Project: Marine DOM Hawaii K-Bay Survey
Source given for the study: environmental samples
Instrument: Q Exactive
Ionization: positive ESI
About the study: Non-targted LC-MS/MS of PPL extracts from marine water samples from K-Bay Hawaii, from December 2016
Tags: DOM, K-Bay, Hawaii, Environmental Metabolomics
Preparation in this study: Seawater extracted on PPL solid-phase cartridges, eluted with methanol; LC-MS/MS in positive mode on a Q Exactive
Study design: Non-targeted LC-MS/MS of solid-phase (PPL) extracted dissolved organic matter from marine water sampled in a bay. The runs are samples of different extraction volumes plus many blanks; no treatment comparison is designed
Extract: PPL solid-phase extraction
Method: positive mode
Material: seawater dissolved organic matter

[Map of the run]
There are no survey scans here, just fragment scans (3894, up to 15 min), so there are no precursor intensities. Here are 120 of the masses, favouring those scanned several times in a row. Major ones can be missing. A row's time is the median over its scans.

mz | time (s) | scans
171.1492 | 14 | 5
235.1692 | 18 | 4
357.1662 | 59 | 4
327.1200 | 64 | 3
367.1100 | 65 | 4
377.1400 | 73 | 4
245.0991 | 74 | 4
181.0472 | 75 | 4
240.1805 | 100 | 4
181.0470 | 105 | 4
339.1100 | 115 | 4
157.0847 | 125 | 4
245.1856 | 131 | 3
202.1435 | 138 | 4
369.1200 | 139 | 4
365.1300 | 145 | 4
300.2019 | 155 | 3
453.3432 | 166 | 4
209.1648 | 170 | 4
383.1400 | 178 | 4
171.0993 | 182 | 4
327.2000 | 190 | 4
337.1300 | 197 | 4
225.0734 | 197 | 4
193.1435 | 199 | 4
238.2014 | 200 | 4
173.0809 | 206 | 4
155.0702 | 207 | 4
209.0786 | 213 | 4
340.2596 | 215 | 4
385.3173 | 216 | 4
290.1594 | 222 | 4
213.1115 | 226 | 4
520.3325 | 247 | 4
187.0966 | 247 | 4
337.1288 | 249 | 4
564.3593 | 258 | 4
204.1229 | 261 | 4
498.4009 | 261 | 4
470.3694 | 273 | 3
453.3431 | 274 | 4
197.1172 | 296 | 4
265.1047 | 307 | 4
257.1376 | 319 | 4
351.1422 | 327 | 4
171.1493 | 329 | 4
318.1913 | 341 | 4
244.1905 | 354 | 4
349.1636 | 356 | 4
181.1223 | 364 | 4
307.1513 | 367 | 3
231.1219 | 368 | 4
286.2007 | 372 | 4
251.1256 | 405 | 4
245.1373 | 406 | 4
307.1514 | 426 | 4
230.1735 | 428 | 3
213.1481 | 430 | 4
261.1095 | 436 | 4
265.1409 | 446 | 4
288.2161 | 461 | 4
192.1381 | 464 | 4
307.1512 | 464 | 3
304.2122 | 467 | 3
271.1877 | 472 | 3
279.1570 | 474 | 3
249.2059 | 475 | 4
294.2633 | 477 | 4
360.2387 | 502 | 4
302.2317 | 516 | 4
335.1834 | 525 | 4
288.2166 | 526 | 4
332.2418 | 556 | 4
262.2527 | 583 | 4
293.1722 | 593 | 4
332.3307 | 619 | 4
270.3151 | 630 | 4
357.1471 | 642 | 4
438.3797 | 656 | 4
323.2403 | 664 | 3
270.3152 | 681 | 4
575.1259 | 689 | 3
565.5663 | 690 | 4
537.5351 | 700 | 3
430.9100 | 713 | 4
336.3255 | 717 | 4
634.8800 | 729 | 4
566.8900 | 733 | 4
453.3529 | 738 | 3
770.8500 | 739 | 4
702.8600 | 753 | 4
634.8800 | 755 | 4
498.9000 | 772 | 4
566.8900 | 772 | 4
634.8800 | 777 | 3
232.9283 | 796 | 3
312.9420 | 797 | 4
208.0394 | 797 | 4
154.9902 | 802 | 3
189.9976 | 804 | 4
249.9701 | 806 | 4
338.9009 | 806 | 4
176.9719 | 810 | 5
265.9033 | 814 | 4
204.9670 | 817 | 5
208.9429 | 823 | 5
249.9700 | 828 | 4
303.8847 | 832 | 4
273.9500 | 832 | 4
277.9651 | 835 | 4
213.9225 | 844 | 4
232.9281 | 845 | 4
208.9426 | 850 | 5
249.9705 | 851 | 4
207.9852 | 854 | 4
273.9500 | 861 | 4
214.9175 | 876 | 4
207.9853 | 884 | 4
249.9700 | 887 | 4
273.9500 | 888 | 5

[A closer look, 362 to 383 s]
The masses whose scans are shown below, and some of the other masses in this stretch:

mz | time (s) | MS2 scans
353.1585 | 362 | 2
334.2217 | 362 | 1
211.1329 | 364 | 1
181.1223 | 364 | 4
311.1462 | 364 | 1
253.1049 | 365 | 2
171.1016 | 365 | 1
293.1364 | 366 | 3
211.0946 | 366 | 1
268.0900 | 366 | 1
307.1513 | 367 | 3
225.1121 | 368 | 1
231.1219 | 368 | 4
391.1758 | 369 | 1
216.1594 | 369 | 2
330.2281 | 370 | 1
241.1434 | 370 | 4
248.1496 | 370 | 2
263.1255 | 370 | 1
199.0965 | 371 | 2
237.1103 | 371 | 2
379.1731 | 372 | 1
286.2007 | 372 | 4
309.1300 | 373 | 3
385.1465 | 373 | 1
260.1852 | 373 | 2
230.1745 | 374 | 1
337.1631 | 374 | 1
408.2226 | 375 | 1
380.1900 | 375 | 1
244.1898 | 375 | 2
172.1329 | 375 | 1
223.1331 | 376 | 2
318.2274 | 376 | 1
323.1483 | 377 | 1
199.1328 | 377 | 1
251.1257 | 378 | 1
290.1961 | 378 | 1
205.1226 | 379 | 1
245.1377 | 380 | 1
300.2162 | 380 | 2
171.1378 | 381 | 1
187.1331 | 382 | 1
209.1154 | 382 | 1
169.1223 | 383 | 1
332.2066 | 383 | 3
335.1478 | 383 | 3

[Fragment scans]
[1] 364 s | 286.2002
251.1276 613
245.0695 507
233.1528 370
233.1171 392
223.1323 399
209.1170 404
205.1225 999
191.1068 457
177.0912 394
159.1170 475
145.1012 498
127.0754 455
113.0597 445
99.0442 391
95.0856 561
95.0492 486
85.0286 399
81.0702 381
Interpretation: Tentative composition C15H28NO4+. A better scan would help confirm this. Estimated probability 0.74.
Peak formulas, by exact mass: 81.0702: C6H9+; 85.0286: C4H5O2+; 95.0492: C6H7O+ (loss of C9H21NO3); 95.0856: C7H11+ (loss of C8H17NO4); 99.0442: C5H7O2+ (loss of C10H21NO2); 113.0597: C6H9O2+ (loss of C9H19NO2); 127.0754: C7H11O2+ (loss of C8H17NO2); 145.1012: C11H13+; 159.1170: C12H15+; 191.1068: C12H15O2+; 205.1225: C13H17O2+; 209.1170: C12H17O3+; 223.1323: C13H19O3+; 233.1528: C15H21O2+ (loss of 2 H2O + NH3)

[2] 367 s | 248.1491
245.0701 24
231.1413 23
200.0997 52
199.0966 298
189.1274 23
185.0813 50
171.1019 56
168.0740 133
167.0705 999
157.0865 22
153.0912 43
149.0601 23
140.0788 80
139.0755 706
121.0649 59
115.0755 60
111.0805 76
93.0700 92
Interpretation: C11H22NO5+; most likely C11H18O5 as [M+NH4]+. No structure assigned. Estimated probability 0.96.
Peak formulas, by exact mass: 93.0700: C7H9+; 111.0805: C7H11O+ (loss of C4H11NO4); 115.0755: C6H11O2+ (loss of C5H11NO3); 121.0649: C8H9O+; 139.0755: C8H11O2+; 153.0912: C9H13O2+; 167.0705: C9H11O3+; 171.1019: C9H15O3+ (loss of C2H7NO2); 185.0813: C9H13O4+; 199.0966: C10H15O4+

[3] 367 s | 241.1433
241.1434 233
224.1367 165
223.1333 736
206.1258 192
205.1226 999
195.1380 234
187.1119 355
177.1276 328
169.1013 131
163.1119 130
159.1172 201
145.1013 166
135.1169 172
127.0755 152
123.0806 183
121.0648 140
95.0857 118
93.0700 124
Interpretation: Composition C13H21O4+; not identified further. Estimated probability 1.00.
Peak formulas, by exact mass: 93.0700: C7H9+ (loss of C6H12O4); 95.0857: C7H11+ (loss of C6H10O4); 121.0648: C8H9O+ (loss of C5H12O3); 123.0806: C8H11O+ (loss of C5H10O3); 127.0755: C7H11O2+ (loss of C6H10O2); 135.1169: C10H15+ (loss of C3H6O4); 145.1013: C11H13+; 159.1172: C12H15+; 163.1119: C11H15O+ (loss of C2H6O3); 169.1013: C13H13+; 177.1276: C12H17O+ (loss of CH2O2 + H2O); 187.1119: C13H15O+ (loss of 3 H2O); 195.1380: C12H19O2+ (loss of CH2O2); 205.1226: C13H17O2+ (loss of 2 H2O); 223.1333: C13H19O3+ (loss of H2O); 241.1434: precursor

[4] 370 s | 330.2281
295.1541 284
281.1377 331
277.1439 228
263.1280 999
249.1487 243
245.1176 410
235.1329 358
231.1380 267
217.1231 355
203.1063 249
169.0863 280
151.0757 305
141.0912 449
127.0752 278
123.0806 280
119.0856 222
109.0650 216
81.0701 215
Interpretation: C17H32NO5+; most likely C17H28O5 as [M+NH4]+. No structure assigned. Estimated probability 0.77.
Peak formulas, by exact mass: 81.0701: C6H9+; 109.0650: C7H9O+; 119.0856: C9H11+; 123.0806: C8H11O+; 127.0752: C7H11O2+; 141.0912: C8H13O2+ (loss of C9H19NO3); 151.0757: C9H11O2+; 169.0863: C9H13O3+ (loss of C8H19NO2); 217.1231: C14H17O2+; 231.1380: C15H19O2+; 235.1329: C14H19O3+; 249.1487: C15H21O3+

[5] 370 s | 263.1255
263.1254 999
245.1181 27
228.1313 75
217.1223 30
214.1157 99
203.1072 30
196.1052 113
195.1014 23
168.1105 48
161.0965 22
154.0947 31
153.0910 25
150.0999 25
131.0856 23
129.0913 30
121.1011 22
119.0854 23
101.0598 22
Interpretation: Tentative composition C10H19N2O6+. This spectrum alone may not be enough to confirm it.

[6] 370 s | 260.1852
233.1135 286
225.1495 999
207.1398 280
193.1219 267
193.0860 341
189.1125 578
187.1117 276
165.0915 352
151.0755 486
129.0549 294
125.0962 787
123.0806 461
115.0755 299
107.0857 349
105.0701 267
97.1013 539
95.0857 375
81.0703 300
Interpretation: Tentative composition C13H26NO4+. Estimated probability 0.78.
Peak formulas, by exact mass: 81.0703: C6H9+ (loss of C7H17NO4); 95.0857: C7H11+ (loss of C6H15NO4); 97.1013: C7H13+ (loss of C6H13NO4); 105.0701: C8H9+; 107.0857: C8H11+; 115.0755: C6H11O2+ (loss of C7H15NO2); 123.0806: C8H11O+; 125.0962: C8H13O+ (loss of C5H13NO3); 129.0549: C6H9O3+ (loss of C7H17NO); 165.0915: C10H13O2+; 189.1125: C9H17O4+ (loss of C4H9N); 193.1219: C12H17O2+; 225.1495: C13H21O3+ (loss of H2O + NH3)

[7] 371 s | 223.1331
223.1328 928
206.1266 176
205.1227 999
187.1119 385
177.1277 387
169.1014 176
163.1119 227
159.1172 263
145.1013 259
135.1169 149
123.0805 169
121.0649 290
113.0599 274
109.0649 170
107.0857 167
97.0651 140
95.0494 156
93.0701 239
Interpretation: Composition C13H19O3+; not identified further. Estimated probability 1.00.
Peak formulas, by exact mass: 93.0701: C7H9+ (loss of C6H10O3); 95.0494: C6H7O+ (loss of C7H12O2); 97.0651: C6H9O+ (loss of C7H10O2); 107.0857: C8H11+ (loss of C5H8O3); 109.0649: C7H9O+ (loss of C6H10O2); 113.0599: C6H9O2+ (loss of C7H10O); 121.0649: C8H9O+ (loss of C5H10O2); 123.0805: C8H11O+ (loss of C5H8O2); 135.1169: C10H15+ (loss of C3H4O3); 145.1013: C11H13+ (loss of C2H6O3); 159.1172: C12H15+ (loss of CH2O2 + H2O); 163.1119: C11H15O+ (loss of C2H4O2); 169.1014: C13H13+ (loss of 3 H2O); 177.1277: C12H17O+ (loss of CH2O2); 187.1119: C13H15O+ (loss of 2 H2O); 205.1227: C13H17O2+ (loss of H2O); 223.1328: precursor

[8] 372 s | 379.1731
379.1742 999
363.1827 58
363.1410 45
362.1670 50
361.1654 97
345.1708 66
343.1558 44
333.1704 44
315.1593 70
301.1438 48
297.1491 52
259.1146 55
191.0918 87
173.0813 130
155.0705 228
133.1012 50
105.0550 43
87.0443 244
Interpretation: C20H27O7+; most likely C20H26O7 as [M+H]+. No structure assigned. A better scan would help confirm this. Estimated probability 0.75.
Peak formulas, by exact mass: 87.0443: C4H7O2+; 105.0550: C4H9O3+; 133.1012: C10H13+; 155.0705: C8H11O3+; 173.0813: C8H13O4+; 191.0918: C8H15O5+ (loss of C12H12O2); 297.1491: C19H21O3+; 301.1438: C18H21O4+ (loss of C2H6O3); 315.1593: C19H23O4+ (loss of CH2O2 + H2O); 333.1704: C19H25O5+ (loss of CH2O2); 343.1558: C20H23O5+ (loss of 2 H2O); 361.1654: C20H25O6+ (loss of H2O); 379.1742: precursor

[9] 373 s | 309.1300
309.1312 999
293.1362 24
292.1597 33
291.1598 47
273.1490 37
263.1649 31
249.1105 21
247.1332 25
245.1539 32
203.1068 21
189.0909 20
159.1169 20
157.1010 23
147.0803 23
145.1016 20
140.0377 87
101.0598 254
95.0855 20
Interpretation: Low-mass fragments fit 159.1169 C12H15+, 157.1010 C12H13+, 145.1016 C11H13+, 95.0855 C7H11+.

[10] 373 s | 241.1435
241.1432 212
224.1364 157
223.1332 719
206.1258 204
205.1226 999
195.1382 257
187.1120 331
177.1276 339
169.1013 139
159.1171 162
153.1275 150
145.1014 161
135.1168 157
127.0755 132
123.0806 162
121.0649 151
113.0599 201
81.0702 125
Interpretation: Composition C13H21O4+; not identified further. Estimated probability 1.00.
Peak formulas, by exact mass: 81.0702: C6H9+ (loss of C7H12O4); 113.0599: C6H9O2+ (loss of C7H12O2); 121.0649: C8H9O+ (loss of C5H12O3); 123.0806: C8H11O+ (loss of C5H10O3); 127.0755: C7H11O2+ (loss of C6H10O2); 135.1168: C10H15+ (loss of C3H6O4); 145.1014: C11H13+; 153.1275: C10H17O+ (loss of C3H4O3); 159.1171: C12H15+; 169.1013: C13H13+; 177.1276: C12H17O+ (loss of CH2O2 + H2O); 187.1120: C13H15O+ (loss of 3 H2O); 195.1382: C12H19O2+ (loss of CH2O2); 205.1226: C13H17O2+ (loss of 2 H2O); 223.1332: C13H19O3+ (loss of H2O); 241.1432: precursor

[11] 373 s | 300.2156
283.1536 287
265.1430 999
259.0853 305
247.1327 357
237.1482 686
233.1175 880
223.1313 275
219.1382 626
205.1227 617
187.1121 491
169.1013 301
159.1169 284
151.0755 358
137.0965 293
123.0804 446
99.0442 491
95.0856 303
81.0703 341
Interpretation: Tentative composition C16H30NO4+. Estimated probability 0.72.
Peak formulas, by exact mass: 81.0703: C6H9+; 95.0856: C7H11+; 99.0442: C5H7O2+; 123.0804: C8H11O+ (loss of C8H19NO3); 137.0965: C9H13O+ (loss of C7H17NO3); 151.0755: C9H11O2+; 159.1169: C12H15+; 169.1013: C13H13+; 187.1121: C13H15O+; 205.1227: C13H17O2+; 219.1382: C14H19O2+; 237.1482: C14H21O3+

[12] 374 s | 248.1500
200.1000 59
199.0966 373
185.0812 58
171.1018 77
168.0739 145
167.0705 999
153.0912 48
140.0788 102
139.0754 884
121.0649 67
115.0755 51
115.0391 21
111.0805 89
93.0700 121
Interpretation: C11H22NO5+; most likely C11H18O5 as [M+NH4]+. No structure assigned. Estimated probability 0.98.
Peak formulas, by exact mass: 93.0700: C7H9+; 111.0805: C7H11O+ (loss of C4H11NO4); 115.0755: C6H11O2+ (loss of C5H11NO3); 121.0649: C8H9O+; 139.0754: C8H11O2+; 153.0912: C9H13O2+; 167.0705: C9H11O3+; 171.1018: C9H15O3+ (loss of C2H7NO2); 185.0812: C9H13O4+; 199.0966: C10H15O4+

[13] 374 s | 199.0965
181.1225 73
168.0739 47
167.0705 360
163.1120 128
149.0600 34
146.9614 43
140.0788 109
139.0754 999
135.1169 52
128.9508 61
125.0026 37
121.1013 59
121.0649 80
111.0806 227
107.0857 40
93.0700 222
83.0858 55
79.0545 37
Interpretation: C10H15O4+; most likely C10H14O4 as [M+H]+. No structure assigned. Estimated probability 0.87.
Peak formulas, by exact mass: 83.0858: C6H11+ (loss of C4H4O4); 93.0700: C7H9+ (loss of C3H6O4); 111.0806: C7H11O+ (loss of C3H4O3); 121.0649: C8H9O+ (loss of C2H6O3); 121.1013: C9H13+ (loss of CH2O4); 139.0754: C8H11O2+ (loss of C2H4O2); 167.0705: C9H11O3+ (loss of CH4O)

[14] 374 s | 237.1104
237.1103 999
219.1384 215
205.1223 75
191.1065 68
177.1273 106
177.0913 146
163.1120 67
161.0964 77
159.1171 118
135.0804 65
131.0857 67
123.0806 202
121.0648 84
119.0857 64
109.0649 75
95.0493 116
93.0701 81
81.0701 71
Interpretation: Tentative composition C11H18NaO4+. Estimated probability 0.59.
Peak formulas, by exact mass: 81.0701: C6H9+ (loss of C5H9NaO4); 93.0701: C7H9+ (loss of C4H9NaO4); 95.0493: C6H7O+ (loss of C5H11NaO3); 109.0649: C7H9O+ (loss of C4H9NaO3); 119.0857: C9H11+; 121.0648: C8H9O+; 123.0806: C8H11O+ (loss of C3H7NaO3); 131.0857: C10H11+; 135.0804: C9H11O+; 161.0964: C11H13O+; 163.1120: C11H15O+; 177.0913: C11H13O2+; 237.1103: precursor

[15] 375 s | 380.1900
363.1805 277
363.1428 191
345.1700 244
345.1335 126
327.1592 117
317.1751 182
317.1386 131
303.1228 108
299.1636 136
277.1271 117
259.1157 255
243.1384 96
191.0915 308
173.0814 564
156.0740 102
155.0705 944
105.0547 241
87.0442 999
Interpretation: C16H30NO9+; most likely C16H26O9 as [M+NH4]+. No structure assigned. Another ion of the same compound would help confirm this. Estimated probability 0.81.
Peak formulas, by exact mass: 87.0442: C4H7O2+; 105.0547: C4H9O3+; 155.0705: C8H11O3+; 173.0814: C8H13O4+; 191.0915: C8H15O5+ (loss of C8H15NO4); 277.1271: C12H21O7+ (loss of C4H9NO2)

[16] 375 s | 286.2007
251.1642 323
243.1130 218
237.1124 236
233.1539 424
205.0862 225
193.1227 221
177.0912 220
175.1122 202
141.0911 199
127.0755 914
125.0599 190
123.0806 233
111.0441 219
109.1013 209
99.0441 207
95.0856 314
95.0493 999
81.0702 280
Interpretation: Tentative composition C15H28NO4+. Estimated probability 0.81.
Peak formulas, by exact mass: 81.0702: C6H9+; 95.0493: C6H7O+ (loss of C9H21NO3); 95.0856: C7H11+ (loss of C8H17NO4); 99.0441: C5H7O2+ (loss of C10H21NO2); 109.1013: C8H13+ (loss of C7H15NO4); 111.0441: C6H7O2+ (loss of C9H21NO2); 123.0806: C8H11O+ (loss of C7H17NO3); 125.0599: C7H9O2+ (loss of C8H19NO2); 127.0755: C7H11O2+ (loss of C8H17NO2); 141.0911: C8H13O2+ (loss of C7H15NO2); 175.1122: C12H15O+; 193.1227: C12H17O2+; 233.1539: C15H21O2+ (loss of 2 H2O + NH3); 251.1642: C15H23O3+ (loss of H2O + NH3)

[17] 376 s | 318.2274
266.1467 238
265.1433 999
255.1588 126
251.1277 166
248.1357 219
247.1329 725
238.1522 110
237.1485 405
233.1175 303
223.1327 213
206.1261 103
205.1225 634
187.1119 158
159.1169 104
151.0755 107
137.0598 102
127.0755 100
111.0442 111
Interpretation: Tentative composition C16H32NO5+. Another ion of the same compound would help confirm this. Some main peaks are unassigned, so the spectrum may be mixed.

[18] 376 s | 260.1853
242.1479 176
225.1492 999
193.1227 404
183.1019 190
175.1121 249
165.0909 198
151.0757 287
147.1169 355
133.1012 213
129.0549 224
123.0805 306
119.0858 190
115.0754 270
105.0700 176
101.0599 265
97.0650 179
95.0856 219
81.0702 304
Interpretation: C13H26NO4+; most likely C13H22O4 as [M+NH4]+. No structure assigned. Estimated probability 0.93.
Peak formulas, by exact mass: 81.0702: C6H9+ (loss of C7H17NO4); 95.0856: C7H11+ (loss of C6H15NO4); 97.0650: C6H9O+ (loss of C7H17NO3); 101.0599: C5H9O2+ (loss of C8H17NO2); 105.0700: C8H9+; 115.0754: C6H11O2+ (loss of C7H15NO2); 119.0858: C9H11+; 123.0805: C8H11O+; 129.0549: C6H9O3+ (loss of C7H17NO); 133.1012: C10H13+; 147.1169: C11H15+; 165.0909: C10H13O2+; 175.1121: C12H15O+; 183.1019: C10H15O3+; 193.1227: C12H17O2+; 225.1492: C13H21O3+ (loss of H2O + NH3)

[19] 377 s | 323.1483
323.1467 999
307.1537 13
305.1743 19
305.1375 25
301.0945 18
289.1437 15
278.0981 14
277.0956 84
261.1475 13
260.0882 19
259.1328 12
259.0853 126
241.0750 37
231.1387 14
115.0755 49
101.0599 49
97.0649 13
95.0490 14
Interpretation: Mass differences fit H2O to 305.1375.

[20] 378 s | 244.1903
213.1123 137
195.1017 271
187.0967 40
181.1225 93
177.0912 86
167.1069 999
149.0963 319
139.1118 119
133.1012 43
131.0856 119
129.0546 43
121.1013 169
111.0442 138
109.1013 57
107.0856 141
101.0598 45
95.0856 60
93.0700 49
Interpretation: Tentative composition C13H26NO3+. Estimated probability 0.82.
Peak formulas, by exact mass: 93.0700: C7H9+; 95.0856: C7H11+ (loss of C6H15NO3); 101.0598: C5H9O2+ (loss of C8H17NO); 107.0856: C8H11+; 109.1013: C8H13+ (loss of C5H13NO3); 111.0442: C6H7O2+; 121.1013: C9H13+; 129.0546: C6H9O3+ (loss of C7H17N); 131.0856: C10H11+; 133.1012: C10H13+; 139.1118: C9H15O+ (loss of C4H11NO2); 149.0963: C10H13O+; 167.1069: C10H15O2+; 181.1225: C11H17O2+

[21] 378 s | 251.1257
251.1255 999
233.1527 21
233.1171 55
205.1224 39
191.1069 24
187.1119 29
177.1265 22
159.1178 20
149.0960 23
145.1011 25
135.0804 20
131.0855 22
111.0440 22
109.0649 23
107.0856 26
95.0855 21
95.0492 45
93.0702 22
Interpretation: C12H20NaO4+; most likely C12H20O4 as [M+Na]+. No structure assigned. Estimated probability 0.75.
Peak formulas, by exact mass: 93.0702: C7H9+ (loss of C5H11NaO4); 95.0492: C6H7O+ (loss of C6H13NaO3); 95.0855: C7H11+ (loss of C5H9NaO4); 107.0856: C8H11+ (loss of C4H9NaO4); 109.0649: C7H9O+ (loss of C5H11NaO3); 111.0440: C6H7O2+ (loss of C6H13NaO2); 131.0855: C10H11+; 135.0804: C9H11O+; 145.1011: C11H13+; 149.0960: C10H13O+; 159.1178: C12H15+; 177.1265: C12H17O+; 191.1069: C12H15O2+; 251.1255: precursor

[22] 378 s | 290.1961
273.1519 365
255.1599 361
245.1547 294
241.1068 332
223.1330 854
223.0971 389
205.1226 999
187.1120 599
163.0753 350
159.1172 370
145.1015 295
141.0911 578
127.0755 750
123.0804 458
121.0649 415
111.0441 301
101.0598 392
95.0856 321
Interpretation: Tentative composition C14H28NO5+. Estimated probability 0.58.
Peak formulas, by exact mass: 95.0856: C7H11+ (loss of C7H17NO5); 101.0598: C5H9O2+ (loss of C9H19NO3); 111.0441: C6H7O2+; 121.0649: C8H9O+; 123.0804: C8H11O+; 127.0755: C7H11O2+ (loss of C7H17NO3); 141.0911: C8H13O2+ (loss of C6H15NO3); 145.1015: C11H13+; 159.1172: C12H15+; 187.1120: C13H15O+; 205.1226: C13H17O2+; 223.1330: C13H19O3+; 255.1599: C14H23O4+ (loss of H2O + NH3)

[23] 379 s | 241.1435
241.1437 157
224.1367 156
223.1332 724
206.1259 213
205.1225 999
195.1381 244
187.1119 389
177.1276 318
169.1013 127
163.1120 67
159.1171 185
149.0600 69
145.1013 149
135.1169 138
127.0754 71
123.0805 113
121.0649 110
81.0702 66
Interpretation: Composition C13H21O4+; not identified further. Estimated probability 1.00.
Peak formulas, by exact mass: 81.0702: C6H9+ (loss of C7H12O4); 121.0649: C8H9O+ (loss of C5H12O3); 123.0805: C8H11O+ (loss of C5H10O3); 127.0754: C7H11O2+ (loss of C6H10O2); 135.1169: C10H15+ (loss of C3H6O4); 145.1013: C11H13+; 159.1171: C12H15+; 163.1120: C11H15O+ (loss of C2H6O3); 169.1013: C13H13+; 177.1276: C12H17O+ (loss of CH2O2 + H2O); 187.1119: C13H15O+ (loss of 3 H2O); 195.1381: C12H19O2+ (loss of CH2O2); 205.1225: C13H17O2+ (loss of 2 H2O); 223.1332: C13H19O3+ (loss of H2O); 241.1437: precursor

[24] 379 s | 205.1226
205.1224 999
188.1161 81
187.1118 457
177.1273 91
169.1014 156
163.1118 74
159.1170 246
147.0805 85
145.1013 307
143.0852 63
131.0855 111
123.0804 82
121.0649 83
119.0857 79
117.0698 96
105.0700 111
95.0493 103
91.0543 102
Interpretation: Composition C13H17O2+; not identified further. Estimated probability 1.00.
Peak formulas, by exact mass: 91.0543: C7H7+ (loss of C6H10O2); 95.0493: C6H7O+ (loss of C7H10O); 105.0700: C8H9+ (loss of C5H8O2); 117.0698: C9H9+ (loss of C4H8O2); 119.0857: C9H11+ (loss of C4H6O2); 121.0649: C8H9O+ (loss of C5H8O); 123.0804: C8H11O+ (loss of C5H6O); 131.0855: C10H11+ (loss of C3H6O2); 143.0852: C11H11+ (loss of C2H6O2); 145.1013: C11H13+ (loss of C2H4O2); 147.0805: C10H11O+ (loss of C3H6O); 159.1170: C12H15+ (loss of CH2O2); 163.1118: C11H15O+ (loss of C2H2O); 169.1014: C13H13+ (loss of 2 H2O); 177.1273: C12H17O+ (loss of CO); 187.1118: C13H15O+ (loss of H2O); 205.1224: precursor

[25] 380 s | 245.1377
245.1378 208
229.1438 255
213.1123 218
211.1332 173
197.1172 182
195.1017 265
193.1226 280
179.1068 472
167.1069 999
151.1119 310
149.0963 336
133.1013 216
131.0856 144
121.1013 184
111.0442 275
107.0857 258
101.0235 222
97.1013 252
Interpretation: Composition C12H21O5+; not identified further. A better scan would help confirm this. Estimated probability 0.90.
Peak formulas, by exact mass: 97.1013: C7H13+ (loss of C5H8O5); 101.0235: C4H5O3+ (loss of C8H16O2); 107.0857: C8H11+ (loss of C4H10O5); 111.0442: C6H7O2+ (loss of C6H14O3); 121.1013: C9H13+ (loss of C3H8O5); 131.0856: C10H11+; 133.1013: C10H13+; 149.0963: C10H13O+; 151.1119: C10H15O+ (loss of C2H6O4); 167.1069: C10H15O2+ (loss of C2H6O3); 179.1068: C11H15O2+; 195.1017: C11H15O3+; 197.1172: C11H17O3+ (loss of CH4O2); 213.1123: C11H17O4+ (loss of CH4O); 245.1378: precursor

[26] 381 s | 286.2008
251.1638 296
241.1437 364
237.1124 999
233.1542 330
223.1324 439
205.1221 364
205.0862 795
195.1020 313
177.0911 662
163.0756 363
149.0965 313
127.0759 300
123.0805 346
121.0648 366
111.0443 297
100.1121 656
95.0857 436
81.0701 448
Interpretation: Tentative composition C15H28NO4+. A better scan would help confirm this. Estimated probability 0.78.
Peak formulas, by exact mass: 81.0701: C6H9+; 95.0857: C7H11+ (loss of C8H17NO4); 100.1121: C6H14N+ (loss of C9H14O4); 111.0443: C6H7O2+ (loss of C9H21NO2); 121.0648: C8H9O+; 123.0805: C8H11O+ (loss of C7H17NO3); 127.0759: C7H11O2+ (loss of C8H17NO2); 149.0965: C10H13O+; 205.1221: C13H17O2+; 223.1324: C13H19O3+; 233.1542: C15H21O2+ (loss of 2 H2O + NH3); 241.1437: C13H21O4+ (loss of C2H7N); 251.1638: C15H23O3+ (loss of H2O + NH3)

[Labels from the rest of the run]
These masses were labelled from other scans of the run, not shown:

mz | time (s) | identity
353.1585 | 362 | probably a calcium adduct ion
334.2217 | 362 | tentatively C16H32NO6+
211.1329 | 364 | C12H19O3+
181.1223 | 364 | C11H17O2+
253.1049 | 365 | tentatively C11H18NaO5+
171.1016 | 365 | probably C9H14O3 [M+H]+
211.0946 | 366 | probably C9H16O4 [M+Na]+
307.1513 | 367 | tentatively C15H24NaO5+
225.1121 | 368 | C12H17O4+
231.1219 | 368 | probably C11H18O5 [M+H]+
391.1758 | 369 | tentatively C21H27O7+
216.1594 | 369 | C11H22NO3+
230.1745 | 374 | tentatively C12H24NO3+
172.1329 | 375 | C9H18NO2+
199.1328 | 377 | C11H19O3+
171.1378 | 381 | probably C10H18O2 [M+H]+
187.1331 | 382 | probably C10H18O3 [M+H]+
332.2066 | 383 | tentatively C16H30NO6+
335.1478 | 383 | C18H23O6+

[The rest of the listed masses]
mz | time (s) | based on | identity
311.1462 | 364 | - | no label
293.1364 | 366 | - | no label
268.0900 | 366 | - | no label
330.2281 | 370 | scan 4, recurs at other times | probably C17H28O5 [M+NH4]+ (perhaps background, or a peak's tail)
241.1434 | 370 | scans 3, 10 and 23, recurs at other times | C13H21O4+ (perhaps background, or a peak's tail)
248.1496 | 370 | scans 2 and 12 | probably C11H18O5 [M+NH4]+
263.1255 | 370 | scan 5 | tentatively C10H19N2O6+
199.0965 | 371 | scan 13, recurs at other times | probably C10H14O4 [M+H]+ (perhaps background, or a peak's tail)
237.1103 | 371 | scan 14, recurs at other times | tentatively C11H18NaO4+ (perhaps background, or a peak's tail)
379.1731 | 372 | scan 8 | probably C20H26O7 [M+H]+
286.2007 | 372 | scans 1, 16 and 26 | tentatively C15H28NO4+
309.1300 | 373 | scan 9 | no label
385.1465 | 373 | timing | probably [M+Na]+ of the molecule that gives 380.1900 (C16H26O9)
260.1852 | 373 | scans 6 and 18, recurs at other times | probably C13H22O4 [M+NH4]+ (perhaps background, or a peak's tail)
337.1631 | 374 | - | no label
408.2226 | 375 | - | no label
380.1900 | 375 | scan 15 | probably C16H26O9 [M+NH4]+
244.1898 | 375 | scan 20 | tentatively C13H26NO3+
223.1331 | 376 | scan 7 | C13H19O3+
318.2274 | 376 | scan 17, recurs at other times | tentatively C16H32NO5+ (the spectrum may be mixed) (perhaps background, or a peak's tail)
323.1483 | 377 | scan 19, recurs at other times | no label (perhaps background, or a peak's tail)
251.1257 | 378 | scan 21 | probably C12H20O4 [M+Na]+
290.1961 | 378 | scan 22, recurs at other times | tentatively C14H28NO5+ (perhaps background, or a peak's tail)
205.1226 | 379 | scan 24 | C13H17O2+
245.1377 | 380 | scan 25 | probably C12H21O5+
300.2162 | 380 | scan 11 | tentatively C16H30NO4+
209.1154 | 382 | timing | probably [M+Na]+ of the molecule that gives 187.1331 (C10H18O3)
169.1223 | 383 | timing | probably [M+H-H2O]+ of the molecule that gives 187.1331 (C10H18O3)

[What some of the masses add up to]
- At 375 s, 2 masses probably come from one molecule, C16H26O9: 380.1900 [M+NH4]+ and 385.1465 [M+Na]+.
- At 382 s, 3 masses probably come from one molecule, C10H18O3: 187.1331 [M+H]+, 209.1154 [M+Na]+ and 169.1223 [M+H-H2O]+.